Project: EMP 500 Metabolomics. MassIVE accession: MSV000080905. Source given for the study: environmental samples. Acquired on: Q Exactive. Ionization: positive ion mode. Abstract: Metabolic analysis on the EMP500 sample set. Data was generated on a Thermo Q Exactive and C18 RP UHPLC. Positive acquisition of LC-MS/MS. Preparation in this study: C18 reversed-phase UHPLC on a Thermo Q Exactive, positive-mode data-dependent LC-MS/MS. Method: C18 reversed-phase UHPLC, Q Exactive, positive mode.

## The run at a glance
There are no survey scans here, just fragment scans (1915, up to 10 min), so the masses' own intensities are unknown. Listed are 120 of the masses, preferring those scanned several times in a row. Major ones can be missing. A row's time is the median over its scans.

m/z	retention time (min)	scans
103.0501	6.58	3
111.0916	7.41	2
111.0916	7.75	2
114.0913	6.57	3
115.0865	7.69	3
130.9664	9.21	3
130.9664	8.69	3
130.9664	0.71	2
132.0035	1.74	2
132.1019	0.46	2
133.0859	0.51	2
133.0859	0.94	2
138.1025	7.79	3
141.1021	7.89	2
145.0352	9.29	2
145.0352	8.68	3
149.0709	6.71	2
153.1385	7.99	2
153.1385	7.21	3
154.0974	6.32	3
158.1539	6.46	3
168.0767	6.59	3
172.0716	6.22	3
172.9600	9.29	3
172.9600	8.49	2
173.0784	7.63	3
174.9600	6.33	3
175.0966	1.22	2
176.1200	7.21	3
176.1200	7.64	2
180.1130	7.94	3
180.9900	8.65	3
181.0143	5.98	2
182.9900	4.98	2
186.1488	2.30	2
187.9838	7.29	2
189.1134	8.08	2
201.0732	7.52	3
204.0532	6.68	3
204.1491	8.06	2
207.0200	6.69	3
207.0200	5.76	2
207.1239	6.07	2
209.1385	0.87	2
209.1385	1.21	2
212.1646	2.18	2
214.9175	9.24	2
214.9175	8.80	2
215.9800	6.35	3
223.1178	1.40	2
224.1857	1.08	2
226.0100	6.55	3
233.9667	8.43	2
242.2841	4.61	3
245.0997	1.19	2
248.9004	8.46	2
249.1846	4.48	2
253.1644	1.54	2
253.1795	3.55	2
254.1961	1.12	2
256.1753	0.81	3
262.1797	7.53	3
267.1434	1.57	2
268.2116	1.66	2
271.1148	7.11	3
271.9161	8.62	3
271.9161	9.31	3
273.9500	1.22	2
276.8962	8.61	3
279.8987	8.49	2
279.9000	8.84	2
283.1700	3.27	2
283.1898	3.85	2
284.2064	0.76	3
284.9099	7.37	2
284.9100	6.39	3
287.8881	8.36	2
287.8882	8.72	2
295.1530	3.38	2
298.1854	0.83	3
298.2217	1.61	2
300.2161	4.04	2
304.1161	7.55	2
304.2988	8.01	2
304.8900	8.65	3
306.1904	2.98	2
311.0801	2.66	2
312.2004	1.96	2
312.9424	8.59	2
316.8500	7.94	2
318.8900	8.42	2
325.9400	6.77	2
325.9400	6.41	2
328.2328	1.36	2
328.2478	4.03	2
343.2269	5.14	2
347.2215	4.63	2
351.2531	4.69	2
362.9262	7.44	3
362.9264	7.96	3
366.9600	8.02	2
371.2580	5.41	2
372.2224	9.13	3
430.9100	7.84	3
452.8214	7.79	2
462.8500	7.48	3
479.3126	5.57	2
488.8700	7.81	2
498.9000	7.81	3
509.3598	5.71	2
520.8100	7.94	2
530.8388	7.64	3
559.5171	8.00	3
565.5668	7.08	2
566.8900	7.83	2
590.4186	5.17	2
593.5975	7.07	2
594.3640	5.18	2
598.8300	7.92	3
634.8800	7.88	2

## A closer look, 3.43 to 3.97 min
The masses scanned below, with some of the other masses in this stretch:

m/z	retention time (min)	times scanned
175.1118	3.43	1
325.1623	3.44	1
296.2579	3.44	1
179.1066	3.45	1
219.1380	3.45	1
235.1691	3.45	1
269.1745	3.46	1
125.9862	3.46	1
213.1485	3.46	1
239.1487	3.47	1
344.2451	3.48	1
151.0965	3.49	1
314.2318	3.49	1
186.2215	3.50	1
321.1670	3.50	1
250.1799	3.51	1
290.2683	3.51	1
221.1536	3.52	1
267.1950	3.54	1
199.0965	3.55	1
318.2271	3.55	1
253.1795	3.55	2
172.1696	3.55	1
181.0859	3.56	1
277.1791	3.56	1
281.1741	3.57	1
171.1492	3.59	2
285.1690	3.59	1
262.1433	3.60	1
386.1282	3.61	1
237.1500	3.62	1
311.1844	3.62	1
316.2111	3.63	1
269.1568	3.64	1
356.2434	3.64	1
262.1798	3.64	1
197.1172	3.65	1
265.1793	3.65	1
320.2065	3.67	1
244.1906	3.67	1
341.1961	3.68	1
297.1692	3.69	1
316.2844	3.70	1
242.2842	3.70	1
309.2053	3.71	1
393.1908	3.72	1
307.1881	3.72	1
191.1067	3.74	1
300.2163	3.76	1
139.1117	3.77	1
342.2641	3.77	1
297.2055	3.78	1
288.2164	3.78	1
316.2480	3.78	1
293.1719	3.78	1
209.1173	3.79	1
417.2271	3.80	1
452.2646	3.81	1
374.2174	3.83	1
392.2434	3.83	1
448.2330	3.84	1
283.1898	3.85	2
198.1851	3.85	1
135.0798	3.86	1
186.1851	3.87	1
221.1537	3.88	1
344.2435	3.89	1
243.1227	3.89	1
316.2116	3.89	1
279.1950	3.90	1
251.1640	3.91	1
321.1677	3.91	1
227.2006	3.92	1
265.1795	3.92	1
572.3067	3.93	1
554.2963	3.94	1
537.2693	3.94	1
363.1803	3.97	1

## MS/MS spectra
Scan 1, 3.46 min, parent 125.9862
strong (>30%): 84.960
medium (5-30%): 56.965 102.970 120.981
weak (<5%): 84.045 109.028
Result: Reads as calcium adduct ion (CaC3H4NO2+).

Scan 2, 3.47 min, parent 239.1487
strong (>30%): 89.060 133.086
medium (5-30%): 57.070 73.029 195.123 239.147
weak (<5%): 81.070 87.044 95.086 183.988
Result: [M+H]+ of C10H22O6, probably pentaethylene glycol, OCCOCCOCCOCCOCCO. Class: Organooxygen compounds.
Annotated peaks: m/z 239.147 C10H23O6+ (precursor) | m/z 195.123 C8H19O5+ loss of C2H4O | m/z 133.086 C6H13O3+ loss of C4H10O3 | m/z 95.086 C7H11+ | m/z 89.060 C4H9O2+ loss of C6H14O4 | m/z 73.029 C3H5O2+ | m/z 57.070 C4H9+ loss of C6H14O6
Possible structures for C10H22O6 [M+H]+ (probability): pentaethylene glycol, OCCOCCOCCOCCOCCO (0.85) | other (0.15)

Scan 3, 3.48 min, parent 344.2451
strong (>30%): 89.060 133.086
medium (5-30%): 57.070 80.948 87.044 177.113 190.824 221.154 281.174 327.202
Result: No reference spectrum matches. Formula: undetermined. Fragments with one fitting formula: 133.086 C6H13O3+, 89.060 C4H9O2+, 87.044 C4H7O2+, 57.070 C4H9+. Commonly read as 133.086 (polyethylene glycol unit), 89.060 (polyethylene glycol unit), though other structures fit.

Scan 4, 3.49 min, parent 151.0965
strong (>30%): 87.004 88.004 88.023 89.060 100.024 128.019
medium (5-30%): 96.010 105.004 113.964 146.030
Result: The ion is C6H15O4+. Some main peaks are unassigned, so the spectrum may be mixed.

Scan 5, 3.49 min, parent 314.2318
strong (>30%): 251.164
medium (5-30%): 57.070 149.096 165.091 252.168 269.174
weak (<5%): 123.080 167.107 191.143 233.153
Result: Ion formula probably C17H32NO4+.
Annotated peaks: m/z 269.174 C15H25O4+ loss of C2H7N | m/z 251.164 C15H23O3+ | m/z 165.091 C10H13O2+ | m/z 149.096 C10H13O+ | m/z 57.070 C4H9+

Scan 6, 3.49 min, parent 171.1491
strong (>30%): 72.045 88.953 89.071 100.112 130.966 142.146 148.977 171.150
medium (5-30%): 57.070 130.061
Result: Likely formula C9H18N2O ([M+H]+, ion C9H19N2O+).
Annotated peaks: m/z 171.150 C9H19N2O+ (precursor) | m/z 100.112 C6H14N+ loss of C3H5NO | m/z 89.071 C3H9N2O+ loss of C6H10 | m/z 72.045 C3H6NO+ loss of C6H13N | m/z 57.070 C4H9+ loss of C5H10N2O
Possible structures for C9H18N2O [M+H]+ (probability): 3-Cyclohexyl-1,1-dimethylurea, CN(C)C(=O)NC1CCCCC1 (0.32) | 1-Cyclohexyl-3-ethylurea, CCNC(=O)NC1CCCCC1 (0.04) | other (0.64)

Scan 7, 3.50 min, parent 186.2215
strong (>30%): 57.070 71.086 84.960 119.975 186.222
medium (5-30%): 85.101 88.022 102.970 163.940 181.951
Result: The ion is C12H28N+. Some main peaks are unassigned, so the spectrum may be mixed.

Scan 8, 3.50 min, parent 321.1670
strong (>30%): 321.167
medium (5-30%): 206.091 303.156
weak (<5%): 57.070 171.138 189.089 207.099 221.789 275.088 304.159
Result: Ion formula probably C16H26NaO5+.
Annotated peaks: m/z 321.167 C16H26NaO5+ (precursor) | m/z 303.156 C16H24NaO4+ loss of H2O | m/z 171.138 C10H19O2+ loss of C6H7NaO3

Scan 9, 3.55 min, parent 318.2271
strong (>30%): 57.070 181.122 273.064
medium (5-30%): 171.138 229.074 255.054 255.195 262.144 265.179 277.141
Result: Ion formula probably C16H32NO5+. This scan alone may not settle the call. Some main peaks are unassigned, so the spectrum may be mixed.

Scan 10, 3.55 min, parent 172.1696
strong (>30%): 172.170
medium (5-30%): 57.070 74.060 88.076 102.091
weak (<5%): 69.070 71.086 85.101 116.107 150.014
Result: [M+H]+ of C10H21NO, probably Decanamide, CCCCCCCCCC(N)=O. Class: Fatty Acyls.
Annotated peaks: m/z 172.170 C10H22NO+ (precursor) | m/z 116.107 C6H14NO+ loss of C4H8 | m/z 102.091 C5H12NO+ loss of C5H10 | m/z 88.076 C4H10NO+ loss of C6H12 | m/z 85.101 C6H13+ loss of C4H9NO | m/z 74.060 C3H8NO+ loss of C7H14 | m/z 71.086 C5H11+ loss of C5H11NO | m/z 69.070 C5H9+ loss of C5H13NO | m/z 57.070 C4H9+ loss of C6H13NO
Possible structures for C10H21NO [M+H]+ (probability): Decanamide, CCCCCCCCCC(N)=O (0.74) | other (0.26)

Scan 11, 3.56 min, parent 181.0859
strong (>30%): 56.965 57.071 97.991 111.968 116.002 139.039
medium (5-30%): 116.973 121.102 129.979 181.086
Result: The ion is C10H13O3+. This scan alone may not settle the call. Some main peaks are unassigned, so the spectrum may be mixed.

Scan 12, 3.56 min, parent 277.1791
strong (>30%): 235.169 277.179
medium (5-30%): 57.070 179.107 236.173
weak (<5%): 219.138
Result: [M+H]+ of C17H24O3; a weak lead is (2,6-ditert-butyl-4-formylphenyl) acetate, CC(=O)Oc1c(C(C)(C)C)cc(C=O)cc1C(C)(C)C or something close to it.
Annotated peaks: m/z 277.179 C17H25O3+ (precursor) | m/z 235.169 C15H23O2+ loss of C2H2O | m/z 179.107 C11H15O2+ loss of C6H10O | m/z 57.070 C4H9+
Possible structures for C17H24O3 [M+H]+ (probability): (2,6-ditert-butyl-4-formylphenyl) acetate, CC(=O)Oc1c(C(C)(C)C)cc(C=O)cc1C(C)(C)C (0.21) | (2,4-ditert-butyl-6-formylphenyl) acetate, CC(=O)Oc1c(C=O)cc(C(C)(C)C)cc1C(C)(C)C (0.05) | (3,6-ditert-butyl-2-formylphenyl) acetate, CC(=O)Oc1c(C(C)(C)C)ccc(C(C)(C)C)c1C=O (0.03) | CC(=O)OC=C1C=C(C(C)(C)C)C(=O)C(C(C)(C)C)=C1 (0.03) | other (0.68)

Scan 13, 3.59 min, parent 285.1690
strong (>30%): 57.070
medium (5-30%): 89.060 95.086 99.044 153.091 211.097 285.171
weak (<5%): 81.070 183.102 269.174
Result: Likely formula C15H24O5 ([M+H]+, ion C15H25O5+).
Annotated peaks: m/z 285.171 C15H25O5+ (precursor) | m/z 211.097 C11H15O4+ loss of C4H10O | m/z 183.102 C10H15O3+ loss of C5H10O2 | m/z 153.091 C9H13O2+ loss of C6H12O3 | m/z 99.044 C5H7O2+ loss of C10H18O3 | m/z 95.086 C7H11+ loss of C8H14O5 | m/z 89.060 C4H9O2+ loss of C11H16O3 | m/z 57.070 C4H9+

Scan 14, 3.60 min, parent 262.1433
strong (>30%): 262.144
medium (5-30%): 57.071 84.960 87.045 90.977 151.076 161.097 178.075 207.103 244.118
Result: Ion formula probably C15H20NO3+.
Annotated peaks: m/z 262.144 C15H20NO3+ (precursor) | m/z 207.103 C12H15O3+ loss of C3H5N | m/z 161.097 C11H13O+ loss of C4H7NO2 | m/z 151.076 C9H11O2+ loss of C6H9NO | m/z 87.045 C4H7O2+ loss of C11H13NO | m/z 57.071 C4H9+

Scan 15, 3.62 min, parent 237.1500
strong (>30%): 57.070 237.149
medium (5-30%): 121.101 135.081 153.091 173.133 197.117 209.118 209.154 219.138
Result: Likely formula C14H20O3 ([M+H]+, ion C14H21O3+).
Annotated peaks: m/z 237.149 C14H21O3+ (precursor) | m/z 219.138 C14H19O2+ loss of H2O | m/z 209.154 C13H21O2+ loss of CO | m/z 209.118 C12H17O3+ loss of C2H4 | m/z 197.117 C11H17O3+ loss of C3H4 | m/z 173.133 C13H17+ loss of CH2O2 + H2O | m/z 153.091 C9H13O2+ loss of C5H8O | m/z 135.081 C9H11O+ loss of C5H10O2 | m/z 121.101 C9H13+ loss of C5H8O3 | m/z 57.070 C4H9+ loss of C10H12O3

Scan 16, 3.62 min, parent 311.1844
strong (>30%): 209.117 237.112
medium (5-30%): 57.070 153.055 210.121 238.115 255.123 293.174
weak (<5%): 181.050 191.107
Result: Ion formula probably C17H27O5+.
Annotated peaks: m/z 293.174 C17H25O4+ loss of H2O | m/z 255.123 C13H19O5+ loss of C4H8 | m/z 237.112 C13H17O4+ loss of C4H10O | m/z 209.117 C12H17O3+ loss of C5H10O2 | m/z 191.107 C12H15O2+ loss of C5H12O3 | m/z 181.050 C9H9O4+ loss of C8H18O | m/z 153.055 C8H9O3+ loss of C9H18O2 | m/z 57.070 C4H9+

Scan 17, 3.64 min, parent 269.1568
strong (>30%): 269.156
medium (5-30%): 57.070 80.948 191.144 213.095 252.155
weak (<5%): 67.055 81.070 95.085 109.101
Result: Ion formula probably C15H25O2S+.
Annotated peaks: m/z 269.156 C15H25O2S+ (precursor) | m/z 252.155 C15H24OS+• | m/z 213.095 C11H17O2S+ loss of C4H8 | m/z 191.144 C13H19O+ loss of C2H6OS | m/z 109.101 C8H13+ loss of C7H12O2S | m/z 95.085 C7H11+ loss of C8H14O2S | m/z 81.070 C6H9+ loss of C9H16O2S | m/z 67.055 C5H7+ | m/z 57.070 C4H9+
Possible structures for C15H24O2S [M+H]+ (probability): CC(C)=CCCC(C)=CCC1C(C)=CCS1(=O)=O (0.18) | CC(C)=CCCC(C)=CCCC1=CCS(=O)(=O)C1 (0.12) | CC(C)=CCCC(C)=CCC1=C(C)CCS1(=O)=O (0.10) | other (0.60)

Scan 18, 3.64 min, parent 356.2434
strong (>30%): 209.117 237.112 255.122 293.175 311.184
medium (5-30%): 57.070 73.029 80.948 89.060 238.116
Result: Likely formula C19H30O5 ([M+NH4]+, ion C19H34NO5+).
Annotated peaks: m/z 311.184 C17H27O5+ loss of C2H7N | m/z 293.175 C17H25O4+ | m/z 255.122 C13H19O5+ loss of C6H15N | m/z 209.117 C12H17O3+ loss of C7H17NO2 | m/z 73.029 C3H5O2+ | m/z 57.070 C4H9+

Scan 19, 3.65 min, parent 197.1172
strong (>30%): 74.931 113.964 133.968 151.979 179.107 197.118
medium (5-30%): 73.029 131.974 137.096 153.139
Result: Likely formula C11H16O3 ([M+H]+, ion C11H17O3+). Some main peaks are unassigned, so the spectrum may be mixed.

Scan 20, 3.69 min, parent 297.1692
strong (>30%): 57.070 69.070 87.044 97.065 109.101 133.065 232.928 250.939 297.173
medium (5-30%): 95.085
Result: Ion formula probably C16H25O5+.
Annotated peaks: m/z 297.173 C16H25O5+ (precursor) | m/z 133.065 C9H9O+ loss of C7H16O4 | m/z 109.101 C8H13+ loss of C8H12O5 | m/z 97.065 C6H9O+ | m/z 95.085 C7H11+ | m/z 87.044 C4H7O2+ | m/z 69.070 C5H9+ | m/z 57.070 C4H9+

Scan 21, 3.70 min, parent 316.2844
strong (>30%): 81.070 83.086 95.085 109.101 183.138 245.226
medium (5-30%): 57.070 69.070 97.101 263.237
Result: Likely formula C18H34O3 ([M+NH4]+, ion C18H38NO3+).
Annotated peaks: m/z 263.237 C18H31O+ loss of 2 H2O + NH3 | m/z 245.226 C18H29+ | m/z 109.101 C8H13+ | m/z 97.101 C7H13+ | m/z 95.085 C7H11+ | m/z 83.086 C6H11+ | m/z 81.070 C6H9+ | m/z 69.070 C5H9+ | m/z 57.070 C4H9+

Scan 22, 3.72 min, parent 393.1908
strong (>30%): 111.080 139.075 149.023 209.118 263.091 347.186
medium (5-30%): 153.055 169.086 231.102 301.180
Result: Likely formula C21H28O7 ([M+H]+, ion C21H29O7+).
Annotated peaks: m/z 347.186 C20H27O5+ loss of CH2O2 | m/z 301.180 C19H25O3+ loss of C2H4O4 | m/z 263.091 C14H15O5+ loss of C7H14O2 | m/z 231.102 C14H15O3+ loss of C7H14O4 | m/z 209.118 C12H17O3+ loss of C9H12O4 | m/z 169.086 C9H13O3+ | m/z 153.055 C8H9O3+ | m/z 149.023 C8H5O3+ | m/z 139.075 C8H11O2+ | m/z 111.080 C7H11O+

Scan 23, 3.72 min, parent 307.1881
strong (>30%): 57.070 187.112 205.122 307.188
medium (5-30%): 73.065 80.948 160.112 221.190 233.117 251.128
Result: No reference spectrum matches. Candidate ion formulas, none certain: C16H28NaO4+ 0.09. Fragments with one fitting formula: 160.112 C11H14N+, 73.065 C4H9O+, 57.070 C4H9+.

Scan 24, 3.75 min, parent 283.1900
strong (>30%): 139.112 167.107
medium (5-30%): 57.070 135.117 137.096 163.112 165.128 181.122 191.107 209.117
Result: The ion is C16H27O4+.
Annotated peaks: m/z 209.117 C12H17O3+ loss of C4H10O | m/z 181.122 C11H17O2+ loss of C5H10O2 | m/z 167.107 C10H15O2+ loss of C6H12O2 | m/z 165.128 C11H17O+ loss of C5H10O3 | m/z 163.112 C11H15O+ loss of C5H12O3 | m/z 139.112 C9H15O+ loss of C7H12O3 | m/z 137.096 C9H13O+ loss of C7H14O3 | m/z 135.117 C10H15+ loss of C6H12O4 | m/z 57.070 C4H9+

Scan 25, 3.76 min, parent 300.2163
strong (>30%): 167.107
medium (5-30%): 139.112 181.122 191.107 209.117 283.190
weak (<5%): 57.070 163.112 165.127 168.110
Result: Likely formula C16H26O4 ([M+NH4]+, ion C16H30NO4+).
Annotated peaks: m/z 283.190 C16H27O4+ loss of NH3 | m/z 181.122 C11H17O2+ loss of C5H13NO2 | m/z 167.107 C10H15O2+ loss of C6H15NO2 | m/z 139.112 C9H15O+ loss of C7H15NO3

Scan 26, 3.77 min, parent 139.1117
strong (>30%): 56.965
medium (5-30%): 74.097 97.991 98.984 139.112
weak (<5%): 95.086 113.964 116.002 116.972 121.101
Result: The ion is C9H15O+. This scan alone may not settle the call. Some main peaks are unassigned, so the spectrum may be mixed.

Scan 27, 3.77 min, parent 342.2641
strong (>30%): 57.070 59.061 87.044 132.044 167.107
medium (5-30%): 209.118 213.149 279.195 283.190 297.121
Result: Ion formula probably C19H36NO4+. This scan alone may not settle the call.
Annotated peaks: m/z 283.190 C16H27O4+ loss of C3H9N | m/z 279.195 C17H27O3+ | m/z 213.149 C12H21O3+ loss of C7H15NO | m/z 167.107 C10H15O2+ loss of C9H21NO2 | m/z 132.044 C8H6NO+ | m/z 87.044 C4H7O2+ | m/z 57.070 C4H9+

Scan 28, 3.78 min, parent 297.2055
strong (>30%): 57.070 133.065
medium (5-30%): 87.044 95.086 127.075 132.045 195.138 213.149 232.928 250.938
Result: Ion formula probably C17H29O4+.
Annotated peaks: m/z 213.149 C12H21O3+ loss of C5H8O | m/z 195.138 C12H19O2+ loss of C5H10O2 | m/z 133.065 C9H9O+ | m/z 127.075 C7H11O2+ loss of C10H18O2 | m/z 95.086 C7H11+ | m/z 87.044 C4H7O2+ | m/z 57.070 C4H9+

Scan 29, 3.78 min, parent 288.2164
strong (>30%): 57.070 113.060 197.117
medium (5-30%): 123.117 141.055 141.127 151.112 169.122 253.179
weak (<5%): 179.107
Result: Likely formula C15H26O4 ([M+NH4]+, ion C15H30NO4+).
Annotated peaks: m/z 253.179 C15H25O3+ loss of H2O + NH3 | m/z 169.122 C10H17O2+ loss of C5H13NO2 | m/z 151.112 C10H15O+ | m/z 141.127 C9H17O+ loss of C6H13NO3 | m/z 141.055 C7H9O3+ | m/z 123.117 C9H15+ loss of C6H15NO4 | m/z 113.060 C6H9O2+ loss of C9H21NO2 | m/z 57.070 C4H9+

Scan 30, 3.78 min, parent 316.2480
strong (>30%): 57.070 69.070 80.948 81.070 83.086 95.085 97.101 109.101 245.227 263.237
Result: Ion formula probably C17H34NO4+.
Annotated peaks: m/z 109.101 C8H13+ | m/z 97.101 C7H13+ | m/z 95.085 C7H11+ | m/z 83.086 C6H11+ | m/z 81.070 C6H9+ | m/z 69.070 C5H9+ | m/z 57.070 C4H9+

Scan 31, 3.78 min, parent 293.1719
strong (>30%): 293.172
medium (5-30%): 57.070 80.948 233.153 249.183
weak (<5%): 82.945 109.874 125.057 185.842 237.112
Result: Comes out with scan 29, and the two masses fit one molecule, C15H26O4, as [M+NH4]+ there and [M+Na]+ here. That would make the ion C15H26NaO4+.
Annotated peaks: m/z 293.172 C15H26NaO4+ (precursor) | m/z 249.183 C14H26NaO2+ loss of CO2 | m/z 233.153 C15H21O2+ | m/z 125.057 C5H10NaO2+ loss of C10H16O2 | m/z 57.070 C4H9+

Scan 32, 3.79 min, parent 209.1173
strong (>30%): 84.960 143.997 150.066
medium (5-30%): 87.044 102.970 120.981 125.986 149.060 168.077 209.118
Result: The ion is C12H17O3+. This scan alone may not settle the call. Some main peaks are unassigned, so the spectrum may be mixed.

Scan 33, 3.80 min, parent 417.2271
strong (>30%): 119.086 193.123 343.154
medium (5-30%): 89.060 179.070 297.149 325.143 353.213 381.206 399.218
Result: The ion is C24H33O6+.
Annotated peaks: m/z 399.218 C24H31O5+ loss of H2O | m/z 381.206 C24H29O4+ loss of 2 H2O | m/z 353.213 C23H29O3+ loss of CH2O2 + H2O | m/z 343.154 C20H23O5+ loss of C4H10O | m/z 297.149 C19H21O3+ loss of C5H12O3 | m/z 193.123 C12H17O2+ | m/z 179.070 C10H11O3+ | m/z 119.086 C9H11+

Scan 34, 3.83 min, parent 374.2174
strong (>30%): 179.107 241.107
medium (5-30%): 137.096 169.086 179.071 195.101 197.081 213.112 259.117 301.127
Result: Likely formula C18H28O7 ([M+NH4]+, ion C18H32NO7+).
Annotated peaks: m/z 301.127 C14H21O7+ loss of C4H11N | m/z 259.117 C12H19O6+ loss of C6H13NO | m/z 241.107 C12H17O5+ loss of C6H15NO2 | m/z 213.112 C11H17O4+ loss of C7H15NO3 | m/z 197.081 C10H13O4+ loss of C8H19NO3 | m/z 195.101 C11H15O3+ loss of C7H17NO4 | m/z 179.107 C11H15O2+ loss of C7H17NO5 | m/z 179.071 C10H11O3+ | m/z 169.086 C9H13O3+ | m/z 137.096 C9H13O+

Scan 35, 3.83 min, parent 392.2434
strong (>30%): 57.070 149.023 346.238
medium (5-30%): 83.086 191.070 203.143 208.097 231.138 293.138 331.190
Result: The ion is C22H34NO5+.
Annotated peaks: m/z 346.238 C21H32NO3+ loss of CH2O2 | m/z 331.190 C20H27O4+ loss of C2H7NO | m/z 293.138 C16H21O5+ loss of C6H13N | m/z 231.138 C15H19O2+ loss of C7H15NO3 | m/z 208.097 C11H14NO3+ loss of C11H20O2 | m/z 203.143 C14H19O+ loss of C8H15NO4 | m/z 191.070 C11H11O3+ | m/z 149.023 C8H5O3+ | m/z 83.086 C6H11+ | m/z 57.070 C4H9+

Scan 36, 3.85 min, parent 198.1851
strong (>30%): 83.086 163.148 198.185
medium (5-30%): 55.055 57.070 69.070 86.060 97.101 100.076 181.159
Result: The ion is C12H24NO+. Class: Fatty Acyls.
Annotated peaks: m/z 198.185 C12H24NO+ (precursor) | m/z 181.159 C12H21O+ loss of NH3 | m/z 163.148 C12H19+ loss of H2O + NH3 | m/z 100.076 C5H10NO+ loss of C7H14 | m/z 97.101 C7H13+ loss of C5H11NO | m/z 86.060 C4H8NO+ loss of C8H16 | m/z 83.086 C6H11+ loss of C6H13NO | m/z 69.070 C5H9+ loss of C7H15NO | m/z 57.070 C4H9+ loss of C8H15NO | m/z 55.055 C4H7+ loss of C8H17NO
Possible structures for C12H25NO2 [M+H-H2O]+ (probability): 3-hydroxydodecanamide, CCCCCCCCCC(O)CC(N)=O (0.07) | CCCCCCC(O)CCCCC(N)=O (in silico) (0.03) | other (0.90)

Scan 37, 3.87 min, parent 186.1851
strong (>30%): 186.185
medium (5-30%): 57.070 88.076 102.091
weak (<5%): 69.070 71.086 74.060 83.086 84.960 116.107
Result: The ion is C11H24NO+. Class: Fatty Acyls.
Annotated peaks: m/z 186.185 C11H24NO+ (precursor) | m/z 116.107 C6H14NO+ loss of C5H10 | m/z 102.091 C5H12NO+ loss of C6H12 | m/z 88.076 C4H10NO+ loss of C7H14 | m/z 83.086 C6H11+ loss of C5H13NO | m/z 74.060 C3H8NO+ loss of C8H16 | m/z 71.086 C5H11+ loss of C6H13NO | m/z 69.070 C5H9+ loss of C6H15NO | m/z 57.070 C4H9+ loss of C7H15NO

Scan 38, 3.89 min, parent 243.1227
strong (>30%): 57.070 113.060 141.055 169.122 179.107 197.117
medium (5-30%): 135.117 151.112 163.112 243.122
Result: The ion is C12H19O5+.
Annotated peaks: m/z 243.122 C12H19O5+ (precursor) | m/z 197.117 C11H17O3+ loss of CH2O2 | m/z 179.107 C11H15O2+ loss of CH2O2 + H2O | m/z 169.122 C10H17O2+ loss of C2H2O3 | m/z 163.112 C11H15O+ loss of CH4O4 | m/z 151.112 C10H15O+ loss of C2H4O4 | m/z 141.055 C7H9O3+ loss of C5H10O2 | m/z 135.117 C10H15+ loss of C2H4O5 | m/z 113.060 C6H9O2+ loss of C6H10O3 | m/z 57.070 C4H9+ loss of C8H10O5

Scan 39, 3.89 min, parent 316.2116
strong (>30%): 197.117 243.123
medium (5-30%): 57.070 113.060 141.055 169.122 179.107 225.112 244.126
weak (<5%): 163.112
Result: Likely formula C16H26O5 ([M+NH4]+, ion C16H30NO5+).
Annotated peaks: m/z 243.123 C12H19O5+ loss of C4H11N | m/z 197.117 C11H17O3+ loss of C5H13NO2 | m/z 169.122 C10H17O2+ loss of C6H13NO3 | m/z 141.055 C7H9O3+ loss of C9H21NO2 | m/z 113.060 C6H9O2+ | m/z 57.070 C4H9+

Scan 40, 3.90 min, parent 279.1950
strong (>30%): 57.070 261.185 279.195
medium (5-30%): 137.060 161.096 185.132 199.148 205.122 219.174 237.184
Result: The ion is C17H27O3+.
Annotated peaks: m/z 279.195 C17H27O3+ (precursor) | m/z 261.185 C17H25O2+ loss of H2O | m/z 237.184 C15H25O2+ loss of C2H2O | m/z 219.174 C15H23O+ loss of C2H4O2 | m/z 205.122 C13H17O2+ loss of C4H10O | m/z 199.148 C15H19+ | m/z 185.132 C14H17+ | m/z 161.096 C11H13O+ loss of C6H14O2 | m/z 137.060 C8H9O2+ loss of C9H18O | m/z 57.070 C4H9+

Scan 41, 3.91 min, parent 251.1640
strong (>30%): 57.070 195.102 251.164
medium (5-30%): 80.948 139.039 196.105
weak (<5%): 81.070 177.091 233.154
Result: Likely formula C15H22O3 ([M+H]+, ion C15H23O3+). Class: Benzene and substituted derivatives.
Annotated peaks: m/z 251.164 C15H23O3+ (precursor) | m/z 233.154 C15H21O2+ loss of H2O | m/z 195.102 C11H15O3+ loss of C4H8 | m/z 139.039 C7H7O3+ loss of C8H16 | m/z 57.070 C4H9+ loss of C11H14O3

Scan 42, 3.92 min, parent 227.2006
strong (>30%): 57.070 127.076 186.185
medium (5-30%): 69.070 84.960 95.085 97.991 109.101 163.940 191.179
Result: The ion is C14H27O2+.
Annotated peaks: m/z 191.179 C14H23+ loss of 2 H2O | m/z 127.076 C7H11O2+ loss of C7H16 | m/z 109.101 C8H13+ loss of C6H14O2 | m/z 95.085 C7H11+ loss of C7H16O2 | m/z 69.070 C5H9+ loss of C9H18O2 | m/z 57.070 C4H9+ loss of C10H18O2

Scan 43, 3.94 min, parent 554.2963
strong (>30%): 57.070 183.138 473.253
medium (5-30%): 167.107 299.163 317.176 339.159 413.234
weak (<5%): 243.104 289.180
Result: Likely formula C28H40O10 ([M+NH4]+, ion C28H44NO10+).
Annotated peaks: m/z 473.253 C27H37O7+ | m/z 413.234 C25H33O5+ | m/z 317.176 C19H25O4+ | m/z 289.180 C18H25O3+ | m/z 183.138 C11H19O2+ | m/z 167.107 C10H15O2+ | m/z 57.070 C4H9+

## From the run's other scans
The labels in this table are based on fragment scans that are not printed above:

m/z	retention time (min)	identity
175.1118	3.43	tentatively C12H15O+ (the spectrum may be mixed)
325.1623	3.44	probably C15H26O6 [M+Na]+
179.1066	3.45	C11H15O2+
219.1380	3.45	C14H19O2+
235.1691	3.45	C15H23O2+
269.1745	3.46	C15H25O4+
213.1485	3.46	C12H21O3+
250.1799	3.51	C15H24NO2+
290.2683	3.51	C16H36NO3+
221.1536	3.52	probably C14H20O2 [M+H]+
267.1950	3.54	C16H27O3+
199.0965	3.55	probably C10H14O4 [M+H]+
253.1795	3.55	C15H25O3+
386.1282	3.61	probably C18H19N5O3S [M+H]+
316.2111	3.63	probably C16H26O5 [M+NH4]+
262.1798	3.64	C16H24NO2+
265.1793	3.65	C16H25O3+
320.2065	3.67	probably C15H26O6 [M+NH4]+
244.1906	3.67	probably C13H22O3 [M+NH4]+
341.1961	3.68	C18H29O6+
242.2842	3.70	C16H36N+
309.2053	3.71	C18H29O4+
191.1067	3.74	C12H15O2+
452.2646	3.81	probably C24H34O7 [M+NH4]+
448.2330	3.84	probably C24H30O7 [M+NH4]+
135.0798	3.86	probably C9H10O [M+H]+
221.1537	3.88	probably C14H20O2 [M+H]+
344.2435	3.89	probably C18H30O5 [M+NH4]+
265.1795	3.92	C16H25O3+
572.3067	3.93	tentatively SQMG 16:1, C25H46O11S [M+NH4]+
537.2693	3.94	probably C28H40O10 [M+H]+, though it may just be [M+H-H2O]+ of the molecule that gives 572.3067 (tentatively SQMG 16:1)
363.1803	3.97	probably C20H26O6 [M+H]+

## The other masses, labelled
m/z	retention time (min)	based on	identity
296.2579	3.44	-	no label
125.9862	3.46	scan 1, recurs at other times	probably a calcium adduct ion (perhaps background, or a peak's tail)
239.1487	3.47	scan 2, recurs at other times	likely pentaethylene glycol, C10H22O6 [M+H]+, usually a lab contaminant (perhaps background, or a peak's tail)
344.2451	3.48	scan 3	no label
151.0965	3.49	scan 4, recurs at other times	probably C6H15O4+ (the spectrum may be mixed) (perhaps background, or a peak's tail)
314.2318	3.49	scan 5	tentatively C17H32NO4+
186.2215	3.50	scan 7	probably C12H28N+ (the spectrum may be mixed)
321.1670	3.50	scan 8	tentatively C16H26NaO5+
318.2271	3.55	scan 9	tentatively C16H32NO5+ (the spectrum may be mixed)
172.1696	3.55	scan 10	likely Decanamide, C10H21NO [M+H]+
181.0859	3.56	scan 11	probably C10H13O3+ (the spectrum may be mixed)
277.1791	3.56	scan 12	tentatively (2,6-ditert-butyl-4-formylphenyl) acetate or an isomer, C17H24O3 [M+H]+, usually a lab contaminant
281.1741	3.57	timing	probably [M+H-H2O]+ of the molecule that gives 316.2111 (C16H26O5)
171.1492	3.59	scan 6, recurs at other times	probably C9H18N2O [M+H]+ (perhaps background, or a peak's tail)
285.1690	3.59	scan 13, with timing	probably [M+H-H2O]+ of the molecule that gives 320.2065 (C15H26O6)
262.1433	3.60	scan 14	tentatively C15H20NO3+
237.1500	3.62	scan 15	probably C14H20O3 [M+H]+
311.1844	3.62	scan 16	tentatively C17H27O5+
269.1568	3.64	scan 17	tentatively C15H25O2S+
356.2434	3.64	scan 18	probably C19H30O5 [M+NH4]+
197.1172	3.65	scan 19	probably C11H16O3 [M+H]+ (the spectrum may be mixed)
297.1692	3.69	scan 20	tentatively C16H25O5+
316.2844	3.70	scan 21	probably C18H34O3 [M+NH4]+
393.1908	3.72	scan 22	probably C21H28O7 [M+H]+
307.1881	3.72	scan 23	no label
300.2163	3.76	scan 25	probably C16H26O4 [M+NH4]+
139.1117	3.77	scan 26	probably C9H15O+ (the spectrum may be mixed)
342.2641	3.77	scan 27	tentatively C19H36NO4+
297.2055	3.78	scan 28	tentatively C17H29O4+
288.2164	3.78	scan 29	probably C15H26O4 [M+NH4]+
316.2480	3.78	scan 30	tentatively C17H34NO4+
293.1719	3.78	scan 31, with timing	probably [M+Na]+ of the molecule that gives 288.2164 (C15H26O4)
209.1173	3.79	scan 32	probably C12H17O3+ (the spectrum may be mixed)
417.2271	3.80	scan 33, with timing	probably [M+H-H2O]+ of the molecule that gives 452.2646 (C24H34O7)
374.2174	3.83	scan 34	probably C18H28O7 [M+NH4]+
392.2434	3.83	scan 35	C22H34NO5+
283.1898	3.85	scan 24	C16H27O4+
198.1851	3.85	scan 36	C12H24NO+
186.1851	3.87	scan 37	C11H24NO+
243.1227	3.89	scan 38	C12H19O5+
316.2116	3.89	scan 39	probably C16H26O5 [M+NH4]+
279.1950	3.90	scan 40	C17H27O3+
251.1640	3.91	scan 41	probably C15H22O3 [M+H]+
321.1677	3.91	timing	probably [M+Na]+ of the molecule that gives 316.2116 (C16H26O5)
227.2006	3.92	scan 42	C14H27O2+
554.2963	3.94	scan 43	probably C28H40O10 [M+NH4]+

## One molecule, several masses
- At 3.63 min, 2 masses probably come from one molecule, C16H26O5: 316.2111 [M+NH4]+ and 281.1741 [M+H-H2O]+.
- At 3.67 min, 2 masses probably come from one molecule, C15H26O6: 320.2065 [M+NH4]+ and 285.1690 [M+H-H2O]+.
- At 3.78 min, 2 masses probably come from one molecule, C15H26O4: 288.2164 [M+NH4]+ and 293.1719 [M+Na]+.
- At 3.81 min, 2 masses probably come from one molecule, C24H34O7: 452.2646 [M+NH4]+ and 417.2271 [M+H-H2O]+.
- At 3.89 min, 2 masses probably come from one molecule, C16H26O5: 316.2116 [M+NH4]+ and 321.1677 [M+Na]+.